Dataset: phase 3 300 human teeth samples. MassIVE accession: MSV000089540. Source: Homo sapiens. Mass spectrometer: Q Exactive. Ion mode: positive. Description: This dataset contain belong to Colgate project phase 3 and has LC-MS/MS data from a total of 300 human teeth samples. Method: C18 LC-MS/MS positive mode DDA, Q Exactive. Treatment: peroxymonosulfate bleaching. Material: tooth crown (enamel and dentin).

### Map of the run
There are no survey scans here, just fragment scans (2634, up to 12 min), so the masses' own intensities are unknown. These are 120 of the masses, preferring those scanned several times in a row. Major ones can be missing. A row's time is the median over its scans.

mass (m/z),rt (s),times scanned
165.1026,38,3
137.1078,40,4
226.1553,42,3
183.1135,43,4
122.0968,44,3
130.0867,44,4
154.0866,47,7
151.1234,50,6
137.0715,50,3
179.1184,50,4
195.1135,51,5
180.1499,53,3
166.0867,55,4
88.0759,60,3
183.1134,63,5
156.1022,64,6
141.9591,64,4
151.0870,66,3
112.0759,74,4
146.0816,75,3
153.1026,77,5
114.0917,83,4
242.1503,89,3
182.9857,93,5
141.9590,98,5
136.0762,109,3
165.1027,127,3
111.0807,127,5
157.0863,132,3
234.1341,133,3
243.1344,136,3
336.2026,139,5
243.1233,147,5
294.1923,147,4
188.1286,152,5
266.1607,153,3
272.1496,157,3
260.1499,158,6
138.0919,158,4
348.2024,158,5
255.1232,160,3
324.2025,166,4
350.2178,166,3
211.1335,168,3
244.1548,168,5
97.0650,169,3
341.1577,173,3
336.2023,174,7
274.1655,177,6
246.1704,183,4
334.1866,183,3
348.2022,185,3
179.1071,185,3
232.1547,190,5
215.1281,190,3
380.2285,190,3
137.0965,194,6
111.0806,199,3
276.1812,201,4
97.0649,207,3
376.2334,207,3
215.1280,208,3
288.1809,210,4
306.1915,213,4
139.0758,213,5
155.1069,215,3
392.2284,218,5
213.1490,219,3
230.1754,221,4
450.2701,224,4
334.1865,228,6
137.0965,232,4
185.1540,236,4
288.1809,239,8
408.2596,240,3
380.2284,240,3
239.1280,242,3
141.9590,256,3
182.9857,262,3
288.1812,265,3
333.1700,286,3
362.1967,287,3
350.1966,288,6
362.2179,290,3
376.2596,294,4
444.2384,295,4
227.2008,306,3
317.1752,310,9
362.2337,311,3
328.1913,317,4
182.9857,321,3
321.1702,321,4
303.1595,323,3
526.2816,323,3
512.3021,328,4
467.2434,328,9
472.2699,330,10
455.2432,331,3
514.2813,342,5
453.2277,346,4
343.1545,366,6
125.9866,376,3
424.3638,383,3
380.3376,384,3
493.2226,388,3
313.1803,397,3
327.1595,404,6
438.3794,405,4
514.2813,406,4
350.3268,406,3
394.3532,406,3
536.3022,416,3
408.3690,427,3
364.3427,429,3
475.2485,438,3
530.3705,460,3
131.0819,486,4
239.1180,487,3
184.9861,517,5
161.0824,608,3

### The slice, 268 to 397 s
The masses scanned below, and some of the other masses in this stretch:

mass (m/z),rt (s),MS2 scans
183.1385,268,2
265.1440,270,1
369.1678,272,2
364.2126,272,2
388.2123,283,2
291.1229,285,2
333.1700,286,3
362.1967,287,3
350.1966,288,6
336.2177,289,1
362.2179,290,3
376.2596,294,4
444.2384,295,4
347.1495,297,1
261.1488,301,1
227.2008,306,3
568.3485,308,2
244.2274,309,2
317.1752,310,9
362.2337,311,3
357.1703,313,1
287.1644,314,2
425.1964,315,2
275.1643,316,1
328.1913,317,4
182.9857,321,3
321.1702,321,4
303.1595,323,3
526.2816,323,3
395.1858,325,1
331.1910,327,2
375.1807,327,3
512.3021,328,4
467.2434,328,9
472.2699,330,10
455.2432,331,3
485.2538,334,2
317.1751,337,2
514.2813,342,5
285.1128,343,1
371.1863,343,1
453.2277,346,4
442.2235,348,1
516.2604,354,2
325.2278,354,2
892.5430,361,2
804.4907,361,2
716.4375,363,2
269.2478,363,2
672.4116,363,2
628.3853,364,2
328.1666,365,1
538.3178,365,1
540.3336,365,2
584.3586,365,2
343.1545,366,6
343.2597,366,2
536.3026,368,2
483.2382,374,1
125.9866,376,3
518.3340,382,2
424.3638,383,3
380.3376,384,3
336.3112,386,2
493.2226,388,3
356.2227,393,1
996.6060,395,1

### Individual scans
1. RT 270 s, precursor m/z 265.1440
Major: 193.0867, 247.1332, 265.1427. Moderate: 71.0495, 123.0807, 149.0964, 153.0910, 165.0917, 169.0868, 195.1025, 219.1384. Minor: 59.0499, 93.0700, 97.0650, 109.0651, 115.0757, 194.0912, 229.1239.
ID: Composition C15H21O4+; not identified further. Estimated probability 1.00.
Peaks: 265.1427 C15H21O4+ precursor; 247.1332 C15H19O3+; 229.1239 C15H17O2+; 219.1384 C14H19O2+; 195.1025 C11H15O3+; 193.0867 C11H13O3+; 169.0868 C9H13O3+; 165.0917 C10H13O2+; 153.0910 C9H13O2+; 149.0964 C10H13O+; 115.0757 C6H11O2+; 109.0651 C7H9O+; 97.0650 C6H9O+; 93.0700 C7H9+; 71.0495 C4H7O+; 59.0499 C3H7O+

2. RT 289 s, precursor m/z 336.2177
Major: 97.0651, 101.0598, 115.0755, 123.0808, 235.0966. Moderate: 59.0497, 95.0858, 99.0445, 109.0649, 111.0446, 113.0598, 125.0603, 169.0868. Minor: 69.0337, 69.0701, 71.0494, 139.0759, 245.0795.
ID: Best ion formula, uncertain: C19H30NO4+. Estimated probability 0.63.
Peaks: 235.0966 C13H15O4+; 169.0868 C9H13O3+; 139.0759 C8H11O2+; 125.0603 C7H9O2+; 115.0755 C6H11O2+; 113.0598 C6H9O2+; 111.0446 C6H7O2+; 109.0649 C7H9O+; 101.0598 C5H9O2+; 99.0445 C5H7O2+; 97.0651 C6H9O+; 95.0858 C7H11+; 71.0494 C4H7O+; 69.0701 C5H9+; 69.0337 C4H5O+; 59.0497 C3H7O+

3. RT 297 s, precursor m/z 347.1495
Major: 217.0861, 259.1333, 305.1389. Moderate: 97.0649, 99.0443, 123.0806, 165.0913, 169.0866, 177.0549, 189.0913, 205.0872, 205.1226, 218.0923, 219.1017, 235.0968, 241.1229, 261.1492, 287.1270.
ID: Composition C19H23O6+; not identified further. Estimated probability 1.00.
Peaks: 305.1389 C17H21O5+; 261.1492 C16H21O3+; 259.1333 C16H19O3+; 241.1229 C16H17O2+; 235.0968 C13H15O4+; 219.1017 C13H15O3+; 217.0861 C13H13O3+; 205.1226 C13H17O2+; 205.0872 C12H13O3+; 189.0913 C12H13O2+; 177.0549 C10H9O3+; 169.0866 C9H13O3+; 165.0913 C10H13O2+; 99.0443 C5H7O2+; 97.0649 C6H9O+

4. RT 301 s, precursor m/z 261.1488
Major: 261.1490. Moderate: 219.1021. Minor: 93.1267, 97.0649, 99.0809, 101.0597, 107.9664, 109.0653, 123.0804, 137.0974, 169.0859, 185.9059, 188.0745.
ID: Composition C16H21O3+; not identified further. Estimated probability 1.00.
Peaks: 261.1490 C16H21O3+ precursor; 219.1021 C13H15O3+; 169.0859 C9H13O3+; 137.0974 C9H13O+; 109.0653 C7H9O+; 101.0597 C5H9O2+; 99.0809 C6H11O+; 97.0649 C6H9O+

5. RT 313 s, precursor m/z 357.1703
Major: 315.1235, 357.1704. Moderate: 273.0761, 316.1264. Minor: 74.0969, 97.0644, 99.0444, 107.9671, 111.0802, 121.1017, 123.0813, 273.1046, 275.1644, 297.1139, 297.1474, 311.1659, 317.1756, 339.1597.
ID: Best ion formula, uncertain: C21H25O5+. Estimated probability 0.74.
Peaks: 357.1704 C21H25O5+ precursor; 339.1597 C21H23O4+; 315.1235 C18H19O5+; 273.0761 C15H13O5+

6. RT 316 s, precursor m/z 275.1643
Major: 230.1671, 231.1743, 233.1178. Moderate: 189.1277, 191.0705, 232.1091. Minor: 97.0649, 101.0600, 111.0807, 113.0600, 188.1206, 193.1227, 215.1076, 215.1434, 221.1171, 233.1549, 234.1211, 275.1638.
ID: Composition C17H23O3+; not identified further. Estimated probability 0.93.
Peaks: 275.1638 C17H23O3+ precursor; 233.1549 C15H21O2+; 233.1178 C14H17O3+; 232.1091 C14H16O3+•; 231.1743 C16H23O+; 230.1671 C16H22O+•; 221.1171 C13H17O3+; 215.1434 C15H19O+; 215.1076 C14H15O2+; 193.1227 C12H17O2+; 191.0705 C11H11O3+; 189.1277 C13H17O+; 113.0600 C6H9O2+; 111.0807 C7H11O+; 101.0600 C5H9O2+; 97.0649 C6H9O+

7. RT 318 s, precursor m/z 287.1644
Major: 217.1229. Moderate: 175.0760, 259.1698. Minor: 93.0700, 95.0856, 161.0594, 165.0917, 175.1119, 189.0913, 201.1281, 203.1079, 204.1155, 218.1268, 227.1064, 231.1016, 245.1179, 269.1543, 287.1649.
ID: Composition C18H23O3+; not identified further. Estimated probability 0.99.
Peaks: 287.1649 C18H23O3+ precursor; 269.1543 C18H21O2+; 259.1698 C17H23O2+; 245.1179 C15H17O3+; 217.1229 C14H17O2+; 203.1079 C13H15O2+; 175.1119 C12H15O+; 175.0760 C11H11O2+; 93.0700 C7H9+

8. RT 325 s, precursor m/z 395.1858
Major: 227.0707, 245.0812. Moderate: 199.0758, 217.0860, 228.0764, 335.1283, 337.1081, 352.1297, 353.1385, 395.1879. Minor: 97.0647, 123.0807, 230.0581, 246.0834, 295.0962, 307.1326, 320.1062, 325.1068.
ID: Best ion formula, uncertain: C24H27O5+. Estimated probability 0.63.
Peaks: 395.1879 C24H27O5+ precursor; 353.1385 C21H21O5+; 337.1081 C20H17O5+; 335.1283 C21H19O4+; 325.1068 C19H17O5+; 307.1326 C20H19O3+; 295.0962 C18H15O4+; 245.0812 C14H13O4+; 227.0707 C14H11O3+; 217.0860 C13H13O3+; 199.0758 C13H11O2+; 97.0647 C6H9O+

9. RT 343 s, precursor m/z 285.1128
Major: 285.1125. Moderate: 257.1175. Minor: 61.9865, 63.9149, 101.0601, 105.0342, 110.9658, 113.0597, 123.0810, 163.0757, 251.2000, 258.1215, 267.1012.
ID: Composition C17H17O4+; not identified further. Estimated probability 0.94.
Peaks: 285.1125 C17H17O4+ precursor; 267.1012 C17H15O3+; 257.1175 C16H17O3+; 163.0757 C10H11O2+; 105.0342 C7H5O+; 101.0601 C5H9O2+

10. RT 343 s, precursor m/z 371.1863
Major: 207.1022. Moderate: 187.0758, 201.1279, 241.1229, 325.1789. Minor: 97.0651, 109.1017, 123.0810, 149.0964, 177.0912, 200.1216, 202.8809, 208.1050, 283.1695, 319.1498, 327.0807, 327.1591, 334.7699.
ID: Composition C22H27O5+; not identified further. Estimated probability 0.99.
Peaks: 327.1591 C20H23O4+; 283.1695 C19H23O2+; 241.1229 C16H17O2+; 207.1022 C12H15O3+; 201.1279 C14H17O+; 187.0758 C12H11O2+; 149.0964 C10H13O+; 109.1017 C8H13+

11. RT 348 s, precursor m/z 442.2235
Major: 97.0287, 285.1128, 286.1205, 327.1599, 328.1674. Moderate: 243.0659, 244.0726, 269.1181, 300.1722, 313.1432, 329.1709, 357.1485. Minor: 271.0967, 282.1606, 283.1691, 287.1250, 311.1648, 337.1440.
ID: Likely formula C25H28O6 ([M+NH4]+, ion C25H32NO6+). Estimated probability 0.90.
Peaks: 357.1485 C24H21O3+; 337.1440 C21H21O4+; 328.1674 C20H24O4+•; 327.1599 C20H23O4+; 313.1432 C19H21O4+; 311.1648 C20H23O3+; 300.1722 C19H24O3+•; 286.1205 C17H18O4+•; 285.1128 C17H17O4+; 283.1691 C19H23O2+; 271.0967 C16H15O4+; 269.1181 C17H17O3+; 243.0659 C14H11O4+; 97.0287 C5H5O2+

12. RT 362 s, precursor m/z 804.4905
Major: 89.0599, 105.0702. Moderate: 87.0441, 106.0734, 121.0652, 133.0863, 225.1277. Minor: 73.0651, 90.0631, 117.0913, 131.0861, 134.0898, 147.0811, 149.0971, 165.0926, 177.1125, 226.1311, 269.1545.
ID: Likely formula C44H66O12 ([M+NH4]+, ion C44H70NO12+). Estimated probability 0.72.
Peaks: 225.1277 C16H17O+; 147.0811 C10H11O+; 131.0861 C10H11+; 121.0652 C8H9O+; 105.0702 C8H9+; 87.0441 C4H7O2+

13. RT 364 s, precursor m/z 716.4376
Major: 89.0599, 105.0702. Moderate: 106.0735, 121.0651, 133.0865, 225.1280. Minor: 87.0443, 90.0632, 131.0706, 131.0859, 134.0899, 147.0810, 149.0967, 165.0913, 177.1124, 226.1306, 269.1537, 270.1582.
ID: Best ion formula, uncertain: C40H62NO10+. Estimated probability 0.57.
Peaks: 269.1537 C18H21O2+; 225.1280 C16H17O+; 165.0913 C10H13O2+; 147.0810 C10H11O+; 131.0859 C10H11+; 121.0651 C8H9O+; 105.0702 C8H9+; 87.0443 C4H7O2+

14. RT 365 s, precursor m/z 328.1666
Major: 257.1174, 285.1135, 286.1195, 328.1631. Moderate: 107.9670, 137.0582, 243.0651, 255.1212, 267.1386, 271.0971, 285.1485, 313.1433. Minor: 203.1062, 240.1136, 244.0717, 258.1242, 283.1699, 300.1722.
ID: Likely metal adduct ion. Estimated probability 0.51.

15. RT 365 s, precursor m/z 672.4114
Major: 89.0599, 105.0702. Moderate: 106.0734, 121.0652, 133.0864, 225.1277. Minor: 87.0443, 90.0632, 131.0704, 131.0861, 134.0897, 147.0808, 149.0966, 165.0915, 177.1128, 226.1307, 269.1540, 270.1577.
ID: Formula candidates: C38H58NO9+, score 0.57. Under C38H58NO9+: assigned ions: 269.1540 C18H21O2+, 225.1277 C16H17O+, 165.0915 C10H13O2+, 147.0808 C10H11O+, 131.0861 C10H11+, 121.0652 C8H9O+, 105.0702 C8H9+, 87.0443 C4H7O2+. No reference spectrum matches.

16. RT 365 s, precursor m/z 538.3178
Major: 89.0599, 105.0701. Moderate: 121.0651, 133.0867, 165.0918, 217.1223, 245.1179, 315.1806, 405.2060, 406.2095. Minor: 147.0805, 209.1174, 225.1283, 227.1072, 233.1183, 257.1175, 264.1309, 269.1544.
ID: Small ions: 165.0918 C10H13O2+, 133.0867 C6H13O3+, 121.0651 C8H9O+, 105.0701 C8H9+, 89.0599 C4H9O2+. Often a marker: 133.0867 (polyethylene glycol unit), 89.0599 (polyethylene glycol unit); isomers are possible. No confident formula. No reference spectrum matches.

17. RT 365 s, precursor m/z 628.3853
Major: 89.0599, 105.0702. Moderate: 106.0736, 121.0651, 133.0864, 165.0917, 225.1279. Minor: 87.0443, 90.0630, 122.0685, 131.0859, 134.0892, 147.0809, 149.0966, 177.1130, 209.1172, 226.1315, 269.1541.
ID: Best ion formula, uncertain: C36H54NO8+. A better scan would help confirm this. Estimated probability 0.76.
Peaks: 269.1541 C18H21O2+; 225.1279 C16H17O+; 165.0917 C10H13O2+; 147.0809 C10H11O+; 131.0859 C10H11+; 121.0651 C8H9O+; 105.0702 C8H9+; 87.0443 C4H7O2+

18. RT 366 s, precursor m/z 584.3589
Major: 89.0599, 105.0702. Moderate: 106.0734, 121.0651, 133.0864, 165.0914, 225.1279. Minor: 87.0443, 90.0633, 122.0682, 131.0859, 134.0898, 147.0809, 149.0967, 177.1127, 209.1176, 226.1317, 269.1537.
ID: Small ions: 133.0864 C6H13O3+, 121.0651 C8H9O+, 105.0702 C8H9+, 89.0599 C4H9O2+, 87.0443 C4H7O2+. Often a marker: 133.0864 (polyethylene glycol unit), 89.0599 (polyethylene glycol unit); isomers are possible. No confident formula. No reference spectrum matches.

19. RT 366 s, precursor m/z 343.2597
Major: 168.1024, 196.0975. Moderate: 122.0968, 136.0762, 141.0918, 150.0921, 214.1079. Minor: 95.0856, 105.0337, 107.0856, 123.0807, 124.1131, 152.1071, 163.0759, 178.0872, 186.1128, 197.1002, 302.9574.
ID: Likely formula C18H31NO4 ([M+NH4]+, ion C18H35N2O4+). Estimated probability 0.98.
Peaks: 214.1079 C10H16NO4+; 186.1128 C9H16NO3+; 178.0872 C10H12NO2+; 168.1024 C9H14NO2+; 163.0759 C10H11O2+; 150.0921 C9H12NO+; 141.0918 C8H13O2+; 136.0762 C8H10NO+; 122.0968 C8H12N+; 107.0856 C8H11+; 95.0856 C7H11+

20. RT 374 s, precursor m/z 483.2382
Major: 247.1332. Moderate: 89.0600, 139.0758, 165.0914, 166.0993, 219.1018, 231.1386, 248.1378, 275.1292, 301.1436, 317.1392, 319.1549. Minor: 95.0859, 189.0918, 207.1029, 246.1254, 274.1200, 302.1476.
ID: Precursor ion composition C28H35O7+; no structure assigned.
Peaks: 319.1549 C18H23O5+; 317.1392 C18H21O5+; 301.1436 C18H21O4+; 275.1292 C16H19O4+; 247.1332 C15H19O3+; 231.1386 C15H19O2+; 219.1018 C13H15O3+; 207.1029 C12H15O3+; 189.0918 C12H13O2+; 166.0993 C10H14O2+•; 165.0914 C10H13O2+; 139.0758 C8H11O2+; 95.0859 C7H11+

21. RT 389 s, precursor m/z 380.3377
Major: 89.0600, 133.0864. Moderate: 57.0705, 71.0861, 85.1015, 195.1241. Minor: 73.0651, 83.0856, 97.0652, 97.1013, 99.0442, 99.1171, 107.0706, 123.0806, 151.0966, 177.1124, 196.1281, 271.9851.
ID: [M+NH4]+ of C20H42O5; probably 3,6,9,12-Tetraoxatetracosan-1-ol, CCCCCCCCCCCCOCCOCCOCCOCCO or a near isomer. Estimated probability 0.81. Likely class: Organooxygen compounds.
Peaks: 195.1241 C8H19O5+; 151.0966 C6H15O4+; 107.0706 C4H11O3+; 85.1015 C6H13+; 73.0651 C4H9O+; 71.0861 C5H11+; 57.0705 C4H9+

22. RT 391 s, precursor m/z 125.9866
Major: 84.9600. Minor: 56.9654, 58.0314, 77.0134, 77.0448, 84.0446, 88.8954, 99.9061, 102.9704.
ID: Reads as calcium adduct ion (CaC3H4NO2+). Estimated probability 0.65.

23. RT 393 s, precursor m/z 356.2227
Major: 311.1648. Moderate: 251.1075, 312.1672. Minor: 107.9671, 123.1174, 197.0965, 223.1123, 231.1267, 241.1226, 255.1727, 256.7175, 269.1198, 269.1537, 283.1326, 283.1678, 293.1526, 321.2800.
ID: Mass differences fit C2H7N to 311.1648. Formula candidates: C22H30NO3+, score 0.73. Top candidate: [M+H]+ of C22H29NO3. Under C22H30NO3+: fragment formulas: 311.1648 C20H23O3+, 241.1226 C16H17O2+. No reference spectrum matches.

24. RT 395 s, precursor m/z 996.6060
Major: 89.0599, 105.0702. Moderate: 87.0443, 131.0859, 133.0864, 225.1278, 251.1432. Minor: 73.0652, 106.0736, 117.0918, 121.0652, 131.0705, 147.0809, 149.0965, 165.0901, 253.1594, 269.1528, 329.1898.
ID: Small ions: 133.0864 C6H13O3+, 131.0859 C10H11+, 105.0702 C8H9+, 89.0599 C4H9O2+, 87.0443 C4H7O2+. Often a marker: 133.0864 (polyethylene glycol unit), 89.0599 (polyethylene glycol unit); isomers are possible. No confident formula. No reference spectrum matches.

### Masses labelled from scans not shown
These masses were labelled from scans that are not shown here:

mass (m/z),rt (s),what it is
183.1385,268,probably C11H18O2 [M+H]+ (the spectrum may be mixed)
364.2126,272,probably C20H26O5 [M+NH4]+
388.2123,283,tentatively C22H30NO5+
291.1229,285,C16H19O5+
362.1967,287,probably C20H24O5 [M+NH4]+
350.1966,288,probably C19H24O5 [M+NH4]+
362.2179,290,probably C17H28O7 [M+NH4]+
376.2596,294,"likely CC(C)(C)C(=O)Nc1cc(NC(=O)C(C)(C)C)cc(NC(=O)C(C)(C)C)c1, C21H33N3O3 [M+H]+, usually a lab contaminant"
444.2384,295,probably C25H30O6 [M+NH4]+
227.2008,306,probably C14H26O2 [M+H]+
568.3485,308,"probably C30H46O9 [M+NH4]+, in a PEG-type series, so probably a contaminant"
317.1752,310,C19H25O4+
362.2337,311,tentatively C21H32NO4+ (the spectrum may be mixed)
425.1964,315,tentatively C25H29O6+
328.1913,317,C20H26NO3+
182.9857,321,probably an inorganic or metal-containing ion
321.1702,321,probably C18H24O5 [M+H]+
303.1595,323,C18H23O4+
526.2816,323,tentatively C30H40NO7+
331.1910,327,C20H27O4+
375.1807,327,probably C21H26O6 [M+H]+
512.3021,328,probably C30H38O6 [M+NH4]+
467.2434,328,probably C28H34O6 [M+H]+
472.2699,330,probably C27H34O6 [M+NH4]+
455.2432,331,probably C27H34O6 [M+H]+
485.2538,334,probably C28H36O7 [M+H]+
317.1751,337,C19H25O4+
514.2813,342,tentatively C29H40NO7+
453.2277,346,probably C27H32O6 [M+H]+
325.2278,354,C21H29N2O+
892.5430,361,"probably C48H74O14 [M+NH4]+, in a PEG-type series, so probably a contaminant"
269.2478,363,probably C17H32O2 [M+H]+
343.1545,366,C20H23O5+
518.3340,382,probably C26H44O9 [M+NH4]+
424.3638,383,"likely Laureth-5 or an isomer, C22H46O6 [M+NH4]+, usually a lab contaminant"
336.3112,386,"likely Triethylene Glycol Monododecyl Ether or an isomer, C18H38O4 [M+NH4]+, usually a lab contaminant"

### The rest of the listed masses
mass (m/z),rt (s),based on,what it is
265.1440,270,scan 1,C15H21O4+
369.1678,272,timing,probably [M+Na]+ of the molecule that gives 364.2126 (C20H26O5)
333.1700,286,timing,probably [M+H]+ of the molecule that gives 350.1966 (C19H24O5)
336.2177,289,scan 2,tentatively C19H30NO4+
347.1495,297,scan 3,C19H23O6+
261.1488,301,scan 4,C16H21O3+
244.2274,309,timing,probably [M+NH4]+ of the molecule that gives 227.2008 (C14H26O2)
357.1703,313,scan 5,tentatively C21H25O5+
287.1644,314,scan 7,C18H23O3+
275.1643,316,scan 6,C17H23O3+
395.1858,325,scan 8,tentatively C24H27O5+
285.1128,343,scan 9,C17H17O4+
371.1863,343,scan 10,C22H27O5+
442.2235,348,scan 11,probably C25H28O6 [M+NH4]+
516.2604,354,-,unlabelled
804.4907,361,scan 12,"probably C44H66O12 [M+NH4]+, in a PEG-type series, so probably a contaminant"
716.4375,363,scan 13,"tentatively C40H62NO10+, in a PEG-type series, so probably a contaminant"
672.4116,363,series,"probably a PEG-type polymer or detergent, in a series 44.026 Da apart in neutral mass"
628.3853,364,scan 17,"tentatively C36H54NO8+, in a PEG-type series, so probably a contaminant"
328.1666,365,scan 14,probably a metal adduct ion
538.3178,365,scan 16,unlabelled
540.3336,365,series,"probably a PEG-type polymer or detergent, in a series 44.026 Da apart in neutral mass"
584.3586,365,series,"probably a PEG-type polymer or detergent, in a series 44.026 Da apart in neutral mass"
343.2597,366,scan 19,probably C18H31NO4 [M+NH4]+
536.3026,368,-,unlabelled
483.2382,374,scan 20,C28H35O7+
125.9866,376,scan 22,probably a calcium adduct ion
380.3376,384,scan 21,"likely 3,6,9,12-Tetraoxatetracosan-1-ol or an isomer, C20H42O5 [M+NH4]+, usually a lab contaminant"
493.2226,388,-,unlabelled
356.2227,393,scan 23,unlabelled
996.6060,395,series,"probably a PEG-type polymer or detergent, in a series 44.026 Da apart in neutral mass"

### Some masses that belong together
- At 272 s, 2 masses probably come from one molecule, C20H26O5: 364.2126 [M+NH4]+ and 369.1678 [M+Na]+.
- At 288 s, 2 masses probably come from one molecule, C19H24O5: 350.1966 [M+NH4]+ and 333.1700 [M+H]+.
- At 306 s, 2 masses probably come from one molecule, C14H26O2: 227.2008 [M+H]+ and 244.2274 [M+NH4]+.